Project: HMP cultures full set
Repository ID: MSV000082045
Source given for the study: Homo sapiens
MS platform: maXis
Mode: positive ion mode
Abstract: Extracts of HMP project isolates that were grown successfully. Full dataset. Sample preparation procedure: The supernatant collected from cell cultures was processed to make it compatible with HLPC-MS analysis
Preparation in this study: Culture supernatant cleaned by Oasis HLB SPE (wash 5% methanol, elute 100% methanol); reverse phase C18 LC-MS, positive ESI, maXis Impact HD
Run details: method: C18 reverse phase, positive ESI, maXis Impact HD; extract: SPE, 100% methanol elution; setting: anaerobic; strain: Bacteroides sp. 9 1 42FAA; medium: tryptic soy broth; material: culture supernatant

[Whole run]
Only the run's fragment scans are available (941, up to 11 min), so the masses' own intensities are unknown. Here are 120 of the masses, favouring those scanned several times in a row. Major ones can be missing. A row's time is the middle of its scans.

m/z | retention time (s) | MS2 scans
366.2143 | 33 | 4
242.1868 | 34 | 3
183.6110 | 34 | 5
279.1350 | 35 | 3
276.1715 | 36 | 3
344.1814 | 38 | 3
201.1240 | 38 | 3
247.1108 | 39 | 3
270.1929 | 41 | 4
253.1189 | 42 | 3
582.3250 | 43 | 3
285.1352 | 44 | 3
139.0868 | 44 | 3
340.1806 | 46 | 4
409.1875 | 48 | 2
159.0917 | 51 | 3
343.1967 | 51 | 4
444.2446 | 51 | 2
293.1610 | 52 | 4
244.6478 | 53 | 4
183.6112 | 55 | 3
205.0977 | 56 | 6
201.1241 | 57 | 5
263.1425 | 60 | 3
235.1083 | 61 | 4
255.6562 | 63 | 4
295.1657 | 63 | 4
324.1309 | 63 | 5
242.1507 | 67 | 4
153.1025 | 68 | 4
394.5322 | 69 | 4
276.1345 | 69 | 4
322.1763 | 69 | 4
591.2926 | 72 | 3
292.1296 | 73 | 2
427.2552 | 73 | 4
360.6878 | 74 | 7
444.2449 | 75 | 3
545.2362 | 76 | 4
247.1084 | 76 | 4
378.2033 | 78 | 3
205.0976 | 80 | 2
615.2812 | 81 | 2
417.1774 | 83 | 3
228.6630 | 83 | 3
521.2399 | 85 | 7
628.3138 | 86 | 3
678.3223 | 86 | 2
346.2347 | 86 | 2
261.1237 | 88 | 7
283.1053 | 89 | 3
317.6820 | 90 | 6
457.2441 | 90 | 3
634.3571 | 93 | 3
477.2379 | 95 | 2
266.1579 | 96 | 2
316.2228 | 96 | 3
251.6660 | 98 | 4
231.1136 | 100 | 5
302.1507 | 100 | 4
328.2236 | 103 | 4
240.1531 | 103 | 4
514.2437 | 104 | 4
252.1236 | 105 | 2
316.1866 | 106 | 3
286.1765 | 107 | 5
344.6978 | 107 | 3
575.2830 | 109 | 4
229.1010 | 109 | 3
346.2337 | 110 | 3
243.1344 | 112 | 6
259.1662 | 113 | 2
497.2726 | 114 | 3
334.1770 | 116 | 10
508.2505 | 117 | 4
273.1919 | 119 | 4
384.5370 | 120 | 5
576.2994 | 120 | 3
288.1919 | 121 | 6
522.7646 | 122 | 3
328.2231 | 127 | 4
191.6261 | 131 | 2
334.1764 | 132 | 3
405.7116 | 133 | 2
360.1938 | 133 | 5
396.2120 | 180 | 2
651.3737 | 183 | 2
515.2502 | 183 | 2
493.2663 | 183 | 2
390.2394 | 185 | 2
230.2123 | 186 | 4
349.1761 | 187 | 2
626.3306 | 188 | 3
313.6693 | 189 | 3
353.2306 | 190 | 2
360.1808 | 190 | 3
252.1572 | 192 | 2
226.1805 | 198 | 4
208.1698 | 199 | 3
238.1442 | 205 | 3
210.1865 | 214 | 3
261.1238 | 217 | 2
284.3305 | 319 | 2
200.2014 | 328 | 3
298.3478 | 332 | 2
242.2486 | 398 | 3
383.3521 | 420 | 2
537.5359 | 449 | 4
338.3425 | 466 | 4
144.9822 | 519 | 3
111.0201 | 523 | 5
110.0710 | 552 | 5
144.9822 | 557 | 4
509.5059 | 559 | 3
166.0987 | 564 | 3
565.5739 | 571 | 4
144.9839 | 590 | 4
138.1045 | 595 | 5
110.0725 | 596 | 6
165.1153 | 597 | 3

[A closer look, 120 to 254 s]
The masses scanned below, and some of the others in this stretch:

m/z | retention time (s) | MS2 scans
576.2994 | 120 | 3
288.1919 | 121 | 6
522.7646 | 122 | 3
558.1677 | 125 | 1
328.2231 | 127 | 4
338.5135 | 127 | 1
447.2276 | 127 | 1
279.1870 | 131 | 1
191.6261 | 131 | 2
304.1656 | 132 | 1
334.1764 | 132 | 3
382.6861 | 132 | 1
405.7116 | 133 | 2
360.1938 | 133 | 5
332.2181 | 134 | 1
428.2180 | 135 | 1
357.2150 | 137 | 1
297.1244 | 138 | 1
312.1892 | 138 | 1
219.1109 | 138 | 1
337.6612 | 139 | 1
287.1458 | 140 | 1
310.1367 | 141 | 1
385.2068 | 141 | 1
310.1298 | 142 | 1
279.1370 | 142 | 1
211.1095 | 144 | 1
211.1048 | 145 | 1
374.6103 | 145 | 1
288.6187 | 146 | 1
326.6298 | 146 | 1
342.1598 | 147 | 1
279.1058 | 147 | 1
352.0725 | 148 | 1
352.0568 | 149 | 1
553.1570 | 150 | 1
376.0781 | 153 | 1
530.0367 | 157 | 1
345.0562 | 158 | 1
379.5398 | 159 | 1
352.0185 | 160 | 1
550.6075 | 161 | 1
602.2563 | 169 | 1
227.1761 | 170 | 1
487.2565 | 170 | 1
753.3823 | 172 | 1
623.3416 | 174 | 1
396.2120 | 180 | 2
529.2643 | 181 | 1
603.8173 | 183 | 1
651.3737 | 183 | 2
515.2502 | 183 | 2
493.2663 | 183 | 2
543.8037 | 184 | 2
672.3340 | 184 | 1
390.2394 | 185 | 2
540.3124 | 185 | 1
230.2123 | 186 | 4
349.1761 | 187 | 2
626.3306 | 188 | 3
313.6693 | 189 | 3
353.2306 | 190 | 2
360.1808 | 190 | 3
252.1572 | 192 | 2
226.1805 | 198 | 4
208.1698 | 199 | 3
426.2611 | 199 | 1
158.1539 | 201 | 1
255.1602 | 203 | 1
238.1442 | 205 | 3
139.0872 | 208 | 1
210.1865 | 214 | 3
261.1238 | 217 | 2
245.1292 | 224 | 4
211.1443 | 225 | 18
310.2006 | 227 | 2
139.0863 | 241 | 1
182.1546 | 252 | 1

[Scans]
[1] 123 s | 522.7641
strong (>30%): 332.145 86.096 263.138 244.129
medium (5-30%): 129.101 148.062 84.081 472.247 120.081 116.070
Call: Small ions: 120.081 C8H10N+, 116.070 C5H10NO2+, 86.096 C5H12N+, 84.081 C5H10N+. Commonly read as 120.081 (phenylalanine immonium), 86.096 (leucine or isoleucine immonium), 84.081 (lysine or pipecolate immonium), though other structures fit.

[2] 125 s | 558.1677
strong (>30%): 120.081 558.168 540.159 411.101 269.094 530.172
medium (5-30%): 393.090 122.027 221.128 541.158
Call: Ion C22H32N5O8S2+, likely [M+H]+ of C22H31N5O8S2; structure open. Estimated probability 0.84.
Peak formulas, by exact mass:
- m/z 120.081 C8H10N+
- m/z 122.027 C3H8NO2S+
- m/z 221.128 C12H17N2O2+
- m/z 530.172 C21H32N5O7S2+ (loss of CO)
- m/z 540.159 C22H30N5O7S2+ (loss of H2O)
- m/z 558.168 precursor

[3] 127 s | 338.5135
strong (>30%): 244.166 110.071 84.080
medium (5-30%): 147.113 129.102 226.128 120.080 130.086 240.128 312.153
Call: Small ions: 120.080 C8H10N+, 84.080 C5H10N+. Commonly read as 120.080 (phenylalanine immonium), 84.080 (lysine or pipecolate immonium), though other structures fit.

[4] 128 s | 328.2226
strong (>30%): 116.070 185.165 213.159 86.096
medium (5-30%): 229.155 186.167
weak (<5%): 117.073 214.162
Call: Ion C16H30N3O4+, likely [M+H]+ of C16H29N3O4; structure open. Estimated probability 1.00. Likely class: Carboxylic acids and derivatives.
Peak formulas, by exact mass:
- m/z 86.096 C5H12N+
- m/z 116.070 C5H10NO2+
- m/z 185.165 C10H21N2O+ (loss of C6H9NO3)
- m/z 213.159 C11H21N2O2+ (loss of C5H9NO2)
- m/z 229.155 C11H21N2O3+ (loss of C5H9NO)
Chance of each structure for C16H29N3O4 [M+H]+:
- 29% Val-Leu-Pro, CC(C)CC(NC(=O)C(N)C(C)C)C(=O)N1CCCC1C(=O)O
- 14% Val-Ile-Pro, CCC(C)C(NC(=O)C(N)C(C)C)C(=O)N1CCCC1C(=O)O
- 6% Ile-Val-Pro, CCC(C)C(N)C(=O)NC(C(=O)N1CCCC1C(=O)O)C(C)C
- 5% Leu-Val-Pro, CC(C)CC(N)C(=O)NC(C(=O)N1CCCC1C(=O)O)C(C)C
- 46% none of these

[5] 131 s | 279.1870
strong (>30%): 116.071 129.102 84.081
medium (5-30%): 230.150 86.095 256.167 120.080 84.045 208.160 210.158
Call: Ion formula probably C19H23N2+. A better scan would help confirm this. Much of the strong signal is not assigned to this ion.

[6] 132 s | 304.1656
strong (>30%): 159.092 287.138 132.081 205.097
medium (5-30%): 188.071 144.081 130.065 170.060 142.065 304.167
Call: [M+H]+ of C16H21N3O3; a weak lead is tryptophylvaline, CC(C)C(NC(=O)C(N)Cc1c[nH]c2ccccc12)C(=O)O or something close to it. Estimated probability 0.57. Likely class: Carboxylic acids and derivatives.
Peak formulas, by exact mass:
- m/z 130.065 C9H8N+ (loss of C7H14N2O3)
- m/z 132.081 C9H10N+ (loss of C7H12N2O3)
- m/z 142.065 C10H8N+ (loss of C6H14N2O3)
- m/z 144.081 C10H10N+ (loss of C6H12N2O3)
- m/z 159.092 C10H11N2+ (loss of C6H11NO3)
- m/z 170.060 C11H8NO+ (loss of C5H14N2O2)
- m/z 188.071 C11H10NO2+ (loss of C5H12N2O)
- m/z 205.097 C11H13N2O2+ (loss of C5H9NO)
- m/z 287.138 C16H19N2O3+ (loss of NH3)
- m/z 304.167 precursor

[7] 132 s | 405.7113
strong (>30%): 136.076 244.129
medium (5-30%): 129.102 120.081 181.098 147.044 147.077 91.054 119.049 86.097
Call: Small ions: 129.102 C6H13N2O+, 120.081 C8H10N+, 91.054 C7H7+, 86.097 C5H12N+.

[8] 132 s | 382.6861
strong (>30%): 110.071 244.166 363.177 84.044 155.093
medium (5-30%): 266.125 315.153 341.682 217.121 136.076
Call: Small ions: 136.076 C8H10NO+, 84.044 C4H6NO+. Commonly read as 136.076 (tyrosine immonium), 84.044 (glutamate or glutamine fragment), though other structures fit.

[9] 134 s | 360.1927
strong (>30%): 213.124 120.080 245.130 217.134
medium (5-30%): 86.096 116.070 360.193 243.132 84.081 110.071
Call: [M+H]+ of C19H25N3O4; probably Phe-Pro-Pro, NC(Cc1ccccc1)C(=O)N1CCCC1C(=O)N1CCCC1C(=O)O or a near isomer. Estimated probability 0.72. Likely class: Polypeptides.
Peak formulas, by exact mass:
- m/z 84.081 C5H10N+
- m/z 86.096 C5H12N+
- m/z 110.071 C5H8N3+
- m/z 116.070 C5H10NO2+
- m/z 120.080 C8H10N+
- m/z 213.124 C10H17N2O3+ (loss of C9H9NO)
- m/z 217.134 C13H17N2O+ (loss of C6H9NO3)
- m/z 243.132 C11H19N2O4+ (loss of C8H7N)
- m/z 245.130 C14H17N2O2+ (loss of C5H9NO2)
- m/z 360.193 precursor

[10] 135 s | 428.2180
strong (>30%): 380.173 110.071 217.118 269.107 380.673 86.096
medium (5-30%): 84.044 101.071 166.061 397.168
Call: Small ions: 101.071 C4H9N2O+, 86.096 C5H12N+, 84.044 C4H6NO+. Commonly read as 86.096 (leucine or isoleucine immonium), 84.044 (glutamate or glutamine fragment), though other structures fit.

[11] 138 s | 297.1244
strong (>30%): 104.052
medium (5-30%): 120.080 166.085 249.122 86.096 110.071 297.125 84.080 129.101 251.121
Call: [M+H]+ of C14H20N2O3S; a weak lead is H-Met-Phe-OH, CSCCC(N)C(=O)NC(Cc1ccccc1)C(=O)O or something close to it. Estimated probability 0.68. Likely class: Carboxylic acids and derivatives.
Peak formulas, by exact mass:
- m/z 84.080 C5H10N+
- m/z 86.096 C5H12N+
- m/z 104.052 C4H10NS+ (loss of C10H11NO3)
- m/z 120.080 C8H10N+ (loss of C6H11NO3S)
- m/z 129.101 C6H13N2O+ (loss of C8H8O2S)
- m/z 166.085 C9H12NO2+ (loss of C5H9NOS)
- m/z 249.122 C13H17N2O3+ (loss of CH4S)
- m/z 251.121 C13H19N2OS+ (loss of CH2O2)
- m/z 297.125 precursor

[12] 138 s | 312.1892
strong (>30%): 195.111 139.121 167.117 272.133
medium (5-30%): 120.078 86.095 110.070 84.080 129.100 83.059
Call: Small ions: 86.095 C5H12N+, 84.080 C5H10N+. Commonly read as 86.095 (leucine or isoleucine immonium), 84.080 (lysine or pipecolate immonium), though other structures fit.

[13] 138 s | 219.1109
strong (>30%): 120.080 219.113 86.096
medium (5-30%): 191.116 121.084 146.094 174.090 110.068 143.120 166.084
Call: Ion C12H15N2O2+, likely [M+H]+ of C12H14N2O2; structure open. Estimated probability 0.86. Likely class: Carboxylic acids and derivatives. A better scan would help confirm this.
Peak formulas, by exact mass:
- m/z 120.080 C8H10N+ (loss of C4H5NO2)
- m/z 166.084 C9H12NO2+ (loss of C3H3N)
- m/z 174.090 C11H12NO+ (loss of CH3NO)
- m/z 191.116 C11H15N2O+ (loss of CO)
- m/z 219.113 precursor
Chance of each structure for C12H14N2O2 [M+H]+:
- 23% Cyclo(L-Phe-Ala), CC1NC(=O)C(Cc2ccccc2)NC1=O
- 3% CC(N)C1=NC(Cc2ccccc2)C(=O)O1 (in silico)
- 74% none of these

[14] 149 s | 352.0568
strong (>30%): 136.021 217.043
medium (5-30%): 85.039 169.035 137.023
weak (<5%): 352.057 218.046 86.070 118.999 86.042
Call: Ion formula probably C18H14N3OS2+. Estimated probability 0.71.
Peak formulas, by exact mass:
- m/z 85.039 C3H5N2O+
- m/z 136.021 C7H6NS+
- m/z 217.043 C11H9N2OS+ (loss of C7H5NS)
- m/z 352.057 precursor

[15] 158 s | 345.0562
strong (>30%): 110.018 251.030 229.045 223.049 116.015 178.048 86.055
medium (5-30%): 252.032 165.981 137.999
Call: Tentative formulas, best first: C13H17N2O5S2+, score 0.12.

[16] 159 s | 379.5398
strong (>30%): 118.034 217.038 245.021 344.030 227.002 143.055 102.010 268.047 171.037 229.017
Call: Not annotated.

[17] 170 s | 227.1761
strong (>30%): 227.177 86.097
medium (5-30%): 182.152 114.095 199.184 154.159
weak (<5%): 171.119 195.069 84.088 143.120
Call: Tentative formulas, best first: C12H23N2O2+, score 0.26. Small ions: 154.159 C10H20N+, 86.097 C5H12N+. Commonly read as 86.097 (leucine or isoleucine immonium), though other structures fit.

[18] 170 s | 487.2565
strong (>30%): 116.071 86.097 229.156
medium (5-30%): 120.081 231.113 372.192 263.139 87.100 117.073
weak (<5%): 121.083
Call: Ion C25H35N4O6+, likely [M+H]+ of C25H34N4O6; structure open. Estimated probability 0.90. Likely class: Polypeptides.
Peak formulas, by exact mass:
- m/z 86.097 C5H12N+
- m/z 116.071 C5H10NO2+
- m/z 120.081 C8H10N+
- m/z 229.156 C14H19N3+•
- m/z 231.113 C13H15N2O2+
- m/z 263.139 C14H19N2O3+
- m/z 372.192 C20H26N3O4+ (loss of C5H9NO2)
Chance of each structure for C25H34N4O6 [M+H]+:
- 9% CC(C)CC(NC(=O)C(Cc1ccccc1)NC(=O)C1CCC(=O)N1)C(=O)N1CCCC1C(=O)O (in silico)
- 5% CCC(C)C(NC(=O)C(Cc1ccccc1)NC(=O)C1CCC(=O)N1)C(=O)N1CCCC1C(=O)O (in silico)
- 86% none of these

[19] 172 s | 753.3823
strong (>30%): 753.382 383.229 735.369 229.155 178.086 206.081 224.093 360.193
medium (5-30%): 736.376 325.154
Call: Ion formula probably C38H53N6O10+. This spectrum alone may not be enough to confirm it. Estimated probability 0.63.
Peak formulas, by exact mass:
- m/z 178.086 C10H12NO2+
- m/z 206.081 C11H12NO3+
- m/z 224.093 C12H10N5+
- m/z 229.155 C11H21N2O3+
- m/z 325.154 C19H21N2O3+
- m/z 735.369 C38H51N6O9+ (loss of H2O)
- m/z 736.376 C38H52N6O9+•
- m/z 753.382 precursor

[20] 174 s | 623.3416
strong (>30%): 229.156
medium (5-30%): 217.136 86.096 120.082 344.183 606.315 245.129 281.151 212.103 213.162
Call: Ion formula probably C29H47N6O9+. Estimated probability 0.71.
Peak formulas, by exact mass:
- m/z 86.096 C5H12N+
- m/z 212.103 C9H14N3O3+
- m/z 213.162 C16H21+
- m/z 229.156 C11H21N2O3+
- m/z 245.129 C14H17N2O2+
- m/z 344.183 C20H26NO4+
- m/z 606.315 C29H44N5O9+ (loss of NH3)

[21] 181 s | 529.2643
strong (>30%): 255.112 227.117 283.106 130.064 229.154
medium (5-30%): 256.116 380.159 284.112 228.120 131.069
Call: Ion formula probably C27H37N4O7+. This ion alone may not settle the call. Estimated probability 0.86.
Peak formulas, by exact mass:
- m/z 130.064 C9H8N+
- m/z 227.117 C14H15N2O+
- m/z 229.154 C11H21N2O3+
- m/z 255.112 C15H15N2O2+
- m/z 283.106 C16H15N2O3+
- m/z 380.159 C21H22N3O4+ (loss of C6H15NO3)

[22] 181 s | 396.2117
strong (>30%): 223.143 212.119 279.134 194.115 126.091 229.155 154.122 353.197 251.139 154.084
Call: Ion C19H30N3O6+, likely [M+H]+ of C19H29N3O6; structure open. A better scan would help confirm this. Estimated probability 0.71.
Peak formulas, by exact mass:
- m/z 126.091 C7H12NO+
- m/z 154.122 C9H16NO+
- m/z 212.119 C13H14N3+
- m/z 223.143 C12H19N2O2+ (loss of C7H11NO4)
- m/z 229.155 C11H21N2O3+ (loss of C8H9NO3)
- m/z 251.139 C13H19N2O3+ (loss of C6H11NO3)
- m/z 279.134 C14H19N2O4+ (loss of C5H11NO2)

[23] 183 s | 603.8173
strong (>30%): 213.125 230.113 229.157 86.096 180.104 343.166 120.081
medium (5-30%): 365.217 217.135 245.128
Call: Small ions: 120.081 C8H10N+, 86.096 C5H12N+. Commonly read as 120.081 (phenylalanine immonium), 86.096 (leucine or isoleucine immonium), though other structures fit.

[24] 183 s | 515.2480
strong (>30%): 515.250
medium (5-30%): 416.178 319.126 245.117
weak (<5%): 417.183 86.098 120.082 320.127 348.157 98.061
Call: Ion C24H36N4NaO7+, likely [M+Na]+ of C24H36N4O7; structure open. This ion alone may not settle the call. Estimated probability 0.81.
Peak formulas, by exact mass:
- m/z 98.061 C5H8NO+
- m/z 120.082 C8H10N+
- m/z 245.117 C15H17O3+
- m/z 515.250 precursor

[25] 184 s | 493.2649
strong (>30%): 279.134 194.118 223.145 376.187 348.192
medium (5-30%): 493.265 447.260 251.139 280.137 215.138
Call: Comes out with scan 24, and the two masses fit one molecule, C24H36N4O7, as [M+Na]+ there and [M+H]+ here. So this ion is probably C24H37N4O7+.
Peak formulas, by exact mass:
- m/z 194.118 C11H16NO2+
- m/z 215.138 C10H19N2O3+
- m/z 223.145 C12H19N2O2+
- m/z 251.139 C13H19N2O3+
- m/z 279.134 C14H19N2O4+
- m/z 348.192 C18H26N3O4+ (loss of C6H11NO3)
- m/z 376.187 C19H26N3O5+ (loss of C5H11NO2)
- m/z 447.260 C23H35N4O5+ (loss of CH2O2)
- m/z 493.265 precursor

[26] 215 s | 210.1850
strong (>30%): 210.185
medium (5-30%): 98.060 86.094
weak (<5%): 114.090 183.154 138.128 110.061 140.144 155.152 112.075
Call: Ion C13H24NO+, likely [M+H]+ of C13H23NO; structure open.

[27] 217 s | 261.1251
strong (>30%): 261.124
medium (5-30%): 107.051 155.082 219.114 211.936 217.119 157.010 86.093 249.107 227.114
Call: Ion formula probably C14H17N2O3+. This spectrum alone may not be enough to confirm it.

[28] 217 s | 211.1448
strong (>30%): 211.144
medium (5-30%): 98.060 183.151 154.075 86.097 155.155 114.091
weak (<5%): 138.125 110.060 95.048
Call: [M+H]+ of C11H18N2O2; a weak lead is Cyclo(proline-leucine), CC(C)CC1NC(=O)C2CCCN2C1=O or something close to it.

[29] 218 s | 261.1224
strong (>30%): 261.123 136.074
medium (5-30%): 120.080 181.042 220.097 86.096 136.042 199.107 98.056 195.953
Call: Ion formula probably C14H17N2O3+. This spectrum alone may not be enough to confirm it.

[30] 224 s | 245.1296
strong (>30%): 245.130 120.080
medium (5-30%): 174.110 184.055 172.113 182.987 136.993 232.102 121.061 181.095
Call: Ion formula probably C14H17N2O2+.

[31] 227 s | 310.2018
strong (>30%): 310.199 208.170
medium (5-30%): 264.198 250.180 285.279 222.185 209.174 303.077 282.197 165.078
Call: Ion C17H28NO4+, likely [M+H]+ of C17H27NO4; structure open. Estimated probability 0.71.
Peak formulas, by exact mass:
- m/z 165.078 C9H11NO2+•
- m/z 208.170 C13H22NO+ (loss of C4H6O3)
- m/z 222.185 C14H24NO+ (loss of C3H4O3)
- m/z 250.180 C15H24NO2+ (loss of C2H4O2)
- m/z 310.199 precursor

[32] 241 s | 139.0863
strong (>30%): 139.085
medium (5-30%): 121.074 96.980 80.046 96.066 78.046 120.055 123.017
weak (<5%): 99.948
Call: Ion C7H11N2O+, likely [M+H]+ of C7H10N2O; structure open.

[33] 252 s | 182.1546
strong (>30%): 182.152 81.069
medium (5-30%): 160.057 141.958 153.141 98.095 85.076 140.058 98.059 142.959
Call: Small ions: 81.069 C6H9+.

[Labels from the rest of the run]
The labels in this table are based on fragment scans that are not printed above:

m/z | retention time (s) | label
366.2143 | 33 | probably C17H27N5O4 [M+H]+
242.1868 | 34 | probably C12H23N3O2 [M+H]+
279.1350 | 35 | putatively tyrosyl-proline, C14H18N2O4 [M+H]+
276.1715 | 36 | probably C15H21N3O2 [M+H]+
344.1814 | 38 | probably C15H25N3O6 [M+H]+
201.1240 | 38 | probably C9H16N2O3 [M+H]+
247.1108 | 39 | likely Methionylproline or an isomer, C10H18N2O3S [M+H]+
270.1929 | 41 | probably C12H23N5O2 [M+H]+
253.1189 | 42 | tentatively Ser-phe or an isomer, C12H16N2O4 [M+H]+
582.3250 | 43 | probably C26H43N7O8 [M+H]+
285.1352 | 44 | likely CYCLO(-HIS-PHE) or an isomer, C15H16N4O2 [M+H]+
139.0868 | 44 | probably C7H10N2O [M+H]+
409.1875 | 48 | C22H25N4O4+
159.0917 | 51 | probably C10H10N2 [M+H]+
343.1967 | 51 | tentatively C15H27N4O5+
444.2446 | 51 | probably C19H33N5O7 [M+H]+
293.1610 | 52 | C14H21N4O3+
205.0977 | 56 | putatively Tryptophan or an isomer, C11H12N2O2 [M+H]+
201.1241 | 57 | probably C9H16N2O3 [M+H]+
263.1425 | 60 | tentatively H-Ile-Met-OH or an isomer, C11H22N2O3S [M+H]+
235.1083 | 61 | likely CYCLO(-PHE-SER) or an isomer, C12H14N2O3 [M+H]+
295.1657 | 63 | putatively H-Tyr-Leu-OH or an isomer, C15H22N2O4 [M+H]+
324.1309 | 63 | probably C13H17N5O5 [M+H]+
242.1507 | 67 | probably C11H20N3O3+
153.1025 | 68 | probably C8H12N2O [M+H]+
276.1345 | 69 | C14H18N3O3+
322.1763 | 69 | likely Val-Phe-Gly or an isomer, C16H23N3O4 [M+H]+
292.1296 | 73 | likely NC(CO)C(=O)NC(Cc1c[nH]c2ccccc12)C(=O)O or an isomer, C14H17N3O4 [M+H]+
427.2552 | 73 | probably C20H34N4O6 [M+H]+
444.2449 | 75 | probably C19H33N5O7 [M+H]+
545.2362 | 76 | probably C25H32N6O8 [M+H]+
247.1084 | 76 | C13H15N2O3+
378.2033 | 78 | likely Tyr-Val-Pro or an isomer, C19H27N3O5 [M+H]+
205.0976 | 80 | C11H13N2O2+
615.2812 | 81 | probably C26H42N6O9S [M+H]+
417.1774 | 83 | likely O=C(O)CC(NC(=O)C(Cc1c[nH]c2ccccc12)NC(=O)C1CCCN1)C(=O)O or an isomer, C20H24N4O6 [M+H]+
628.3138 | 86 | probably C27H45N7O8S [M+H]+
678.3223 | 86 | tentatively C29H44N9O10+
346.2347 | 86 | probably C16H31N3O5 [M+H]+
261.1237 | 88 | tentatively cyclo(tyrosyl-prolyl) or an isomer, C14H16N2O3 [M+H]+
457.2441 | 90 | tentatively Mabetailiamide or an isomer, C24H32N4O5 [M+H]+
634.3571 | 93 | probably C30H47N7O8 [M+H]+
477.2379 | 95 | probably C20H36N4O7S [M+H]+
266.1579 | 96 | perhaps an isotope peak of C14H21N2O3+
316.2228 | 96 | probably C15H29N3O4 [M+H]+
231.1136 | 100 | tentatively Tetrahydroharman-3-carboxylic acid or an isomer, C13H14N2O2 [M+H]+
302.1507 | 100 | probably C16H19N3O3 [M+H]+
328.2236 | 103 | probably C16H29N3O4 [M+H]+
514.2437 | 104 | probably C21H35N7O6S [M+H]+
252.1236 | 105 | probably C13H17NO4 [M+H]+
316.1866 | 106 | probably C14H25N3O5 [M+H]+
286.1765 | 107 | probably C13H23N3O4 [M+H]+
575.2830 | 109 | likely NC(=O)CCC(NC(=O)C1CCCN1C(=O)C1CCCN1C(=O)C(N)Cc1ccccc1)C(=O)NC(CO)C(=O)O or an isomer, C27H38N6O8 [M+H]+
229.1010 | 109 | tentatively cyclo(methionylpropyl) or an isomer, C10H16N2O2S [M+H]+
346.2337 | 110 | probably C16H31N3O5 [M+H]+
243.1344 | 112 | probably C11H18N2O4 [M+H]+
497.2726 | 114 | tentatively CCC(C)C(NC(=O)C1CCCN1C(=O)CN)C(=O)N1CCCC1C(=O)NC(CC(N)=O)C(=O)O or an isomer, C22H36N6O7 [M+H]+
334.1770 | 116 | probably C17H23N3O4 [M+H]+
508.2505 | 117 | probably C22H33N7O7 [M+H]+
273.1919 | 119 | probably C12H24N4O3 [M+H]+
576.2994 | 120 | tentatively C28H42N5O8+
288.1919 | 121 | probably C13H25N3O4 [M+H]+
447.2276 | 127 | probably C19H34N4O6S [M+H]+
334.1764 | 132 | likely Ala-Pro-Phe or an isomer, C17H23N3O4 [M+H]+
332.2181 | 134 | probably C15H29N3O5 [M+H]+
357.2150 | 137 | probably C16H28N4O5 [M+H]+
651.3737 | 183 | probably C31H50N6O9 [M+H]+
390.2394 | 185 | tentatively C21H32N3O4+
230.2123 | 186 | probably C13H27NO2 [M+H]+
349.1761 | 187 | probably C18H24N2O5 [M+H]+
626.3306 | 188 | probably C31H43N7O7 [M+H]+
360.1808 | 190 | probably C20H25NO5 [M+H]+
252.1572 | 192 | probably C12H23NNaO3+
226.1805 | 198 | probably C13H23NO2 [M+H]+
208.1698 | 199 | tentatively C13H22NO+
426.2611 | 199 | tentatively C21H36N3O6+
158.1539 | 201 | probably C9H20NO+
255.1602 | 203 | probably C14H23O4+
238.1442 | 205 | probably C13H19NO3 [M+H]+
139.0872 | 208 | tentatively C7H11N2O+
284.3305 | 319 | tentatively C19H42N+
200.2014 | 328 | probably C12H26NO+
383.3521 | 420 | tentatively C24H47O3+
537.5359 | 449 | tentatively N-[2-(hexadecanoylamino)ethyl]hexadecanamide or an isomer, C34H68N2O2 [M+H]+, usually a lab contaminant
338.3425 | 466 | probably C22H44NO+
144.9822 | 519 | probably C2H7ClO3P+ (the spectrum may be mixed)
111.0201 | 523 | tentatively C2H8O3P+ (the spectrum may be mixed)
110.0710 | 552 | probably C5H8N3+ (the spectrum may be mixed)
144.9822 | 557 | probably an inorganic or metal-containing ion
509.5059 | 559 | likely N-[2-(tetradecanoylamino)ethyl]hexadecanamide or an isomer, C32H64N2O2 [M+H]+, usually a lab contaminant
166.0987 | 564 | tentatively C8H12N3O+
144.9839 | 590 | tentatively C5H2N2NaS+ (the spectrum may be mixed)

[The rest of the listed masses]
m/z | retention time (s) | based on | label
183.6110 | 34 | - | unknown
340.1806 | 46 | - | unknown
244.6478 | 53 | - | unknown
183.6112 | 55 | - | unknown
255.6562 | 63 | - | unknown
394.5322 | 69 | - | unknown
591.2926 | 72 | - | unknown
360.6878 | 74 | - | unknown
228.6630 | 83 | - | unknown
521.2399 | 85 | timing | probably [2M+H]+ of the molecule that gives 261.1237 (tentatively cyclo(tyrosyl-prolyl) or an isomer)
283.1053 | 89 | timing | probably [M+Na]+ of the molecule that gives 261.1237 (tentatively cyclo(tyrosyl-prolyl) or an isomer)
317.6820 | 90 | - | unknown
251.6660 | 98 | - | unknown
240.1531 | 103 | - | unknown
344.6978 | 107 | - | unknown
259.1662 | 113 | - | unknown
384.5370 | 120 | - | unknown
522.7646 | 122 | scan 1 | unknown
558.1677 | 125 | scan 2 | probably C22H31N5O8S2 [M+H]+
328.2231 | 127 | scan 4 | probably C16H29N3O4 [M+H]+
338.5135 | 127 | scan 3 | unknown
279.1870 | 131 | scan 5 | tentatively C19H23N2+ (the spectrum may be mixed)
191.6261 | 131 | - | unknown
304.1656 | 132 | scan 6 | tentatively tryptophylvaline or an isomer, C16H21N3O3 [M+H]+
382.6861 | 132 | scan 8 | unknown
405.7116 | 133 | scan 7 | unknown
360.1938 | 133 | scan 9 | likely Phe-Pro-Pro or an isomer, C19H25N3O4 [M+H]+
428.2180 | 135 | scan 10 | unknown
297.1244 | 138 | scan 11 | tentatively H-Met-Phe-OH or an isomer, C14H20N2O3S [M+H]+
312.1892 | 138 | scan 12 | unknown
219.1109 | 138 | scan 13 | probably C12H14N2O2 [M+H]+
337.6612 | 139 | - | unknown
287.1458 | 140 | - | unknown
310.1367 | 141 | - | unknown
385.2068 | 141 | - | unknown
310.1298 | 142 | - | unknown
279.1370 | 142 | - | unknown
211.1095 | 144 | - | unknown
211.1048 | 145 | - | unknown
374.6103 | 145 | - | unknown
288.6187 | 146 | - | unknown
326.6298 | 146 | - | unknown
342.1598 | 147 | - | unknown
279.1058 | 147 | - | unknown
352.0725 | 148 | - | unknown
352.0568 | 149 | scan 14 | tentatively C18H14N3OS2+
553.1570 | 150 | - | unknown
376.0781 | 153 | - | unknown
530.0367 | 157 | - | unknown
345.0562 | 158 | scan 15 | unknown
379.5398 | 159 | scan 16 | unknown
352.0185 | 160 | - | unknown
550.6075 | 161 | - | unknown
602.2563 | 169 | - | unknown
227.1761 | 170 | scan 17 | unknown
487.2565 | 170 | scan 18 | probably C25H34N4O6 [M+H]+
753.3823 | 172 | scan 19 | tentatively C38H53N6O10+
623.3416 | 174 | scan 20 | tentatively C29H47N6O9+
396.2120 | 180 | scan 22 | probably C19H29N3O6 [M+H]+
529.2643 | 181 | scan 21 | tentatively C27H37N4O7+
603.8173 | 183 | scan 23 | unknown
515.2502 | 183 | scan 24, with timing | probably [M+Na]+ of the molecule that gives 493.2663 (C24H36N4O7)
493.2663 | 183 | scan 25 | probably C24H36N4O7 [M+H]+
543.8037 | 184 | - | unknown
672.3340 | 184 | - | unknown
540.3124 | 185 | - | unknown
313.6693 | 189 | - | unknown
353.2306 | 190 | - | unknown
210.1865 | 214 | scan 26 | probably C13H23NO [M+H]+
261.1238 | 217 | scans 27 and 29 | tentatively C14H17N2O3+
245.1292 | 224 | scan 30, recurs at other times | tentatively C14H17N2O2+ (perhaps background, or a peak's tail)
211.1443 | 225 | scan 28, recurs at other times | tentatively Cyclo(proline-leucine) or an isomer, C11H18N2O2 [M+H]+ (perhaps background, or a peak's tail)
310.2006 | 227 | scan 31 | probably C17H27NO4 [M+H]+
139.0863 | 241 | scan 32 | probably C7H10N2O [M+H]+
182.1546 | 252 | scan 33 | unknown
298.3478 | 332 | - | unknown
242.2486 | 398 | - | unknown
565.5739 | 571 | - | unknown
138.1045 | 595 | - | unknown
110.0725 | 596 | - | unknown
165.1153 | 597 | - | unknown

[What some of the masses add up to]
- At 88 s, 3 masses probably come from one molecule, tentatively cyclo(tyrosyl-prolyl) or an isomer (C14H16N2O3): 261.1237 [M+H]+, 283.1053 [M+Na]+ and 521.2399 [2M+H]+.
- At 183 s, 2 masses probably come from one molecule, C24H36N4O7: 493.2663 [M+H]+ and 515.2502 [M+Na]+.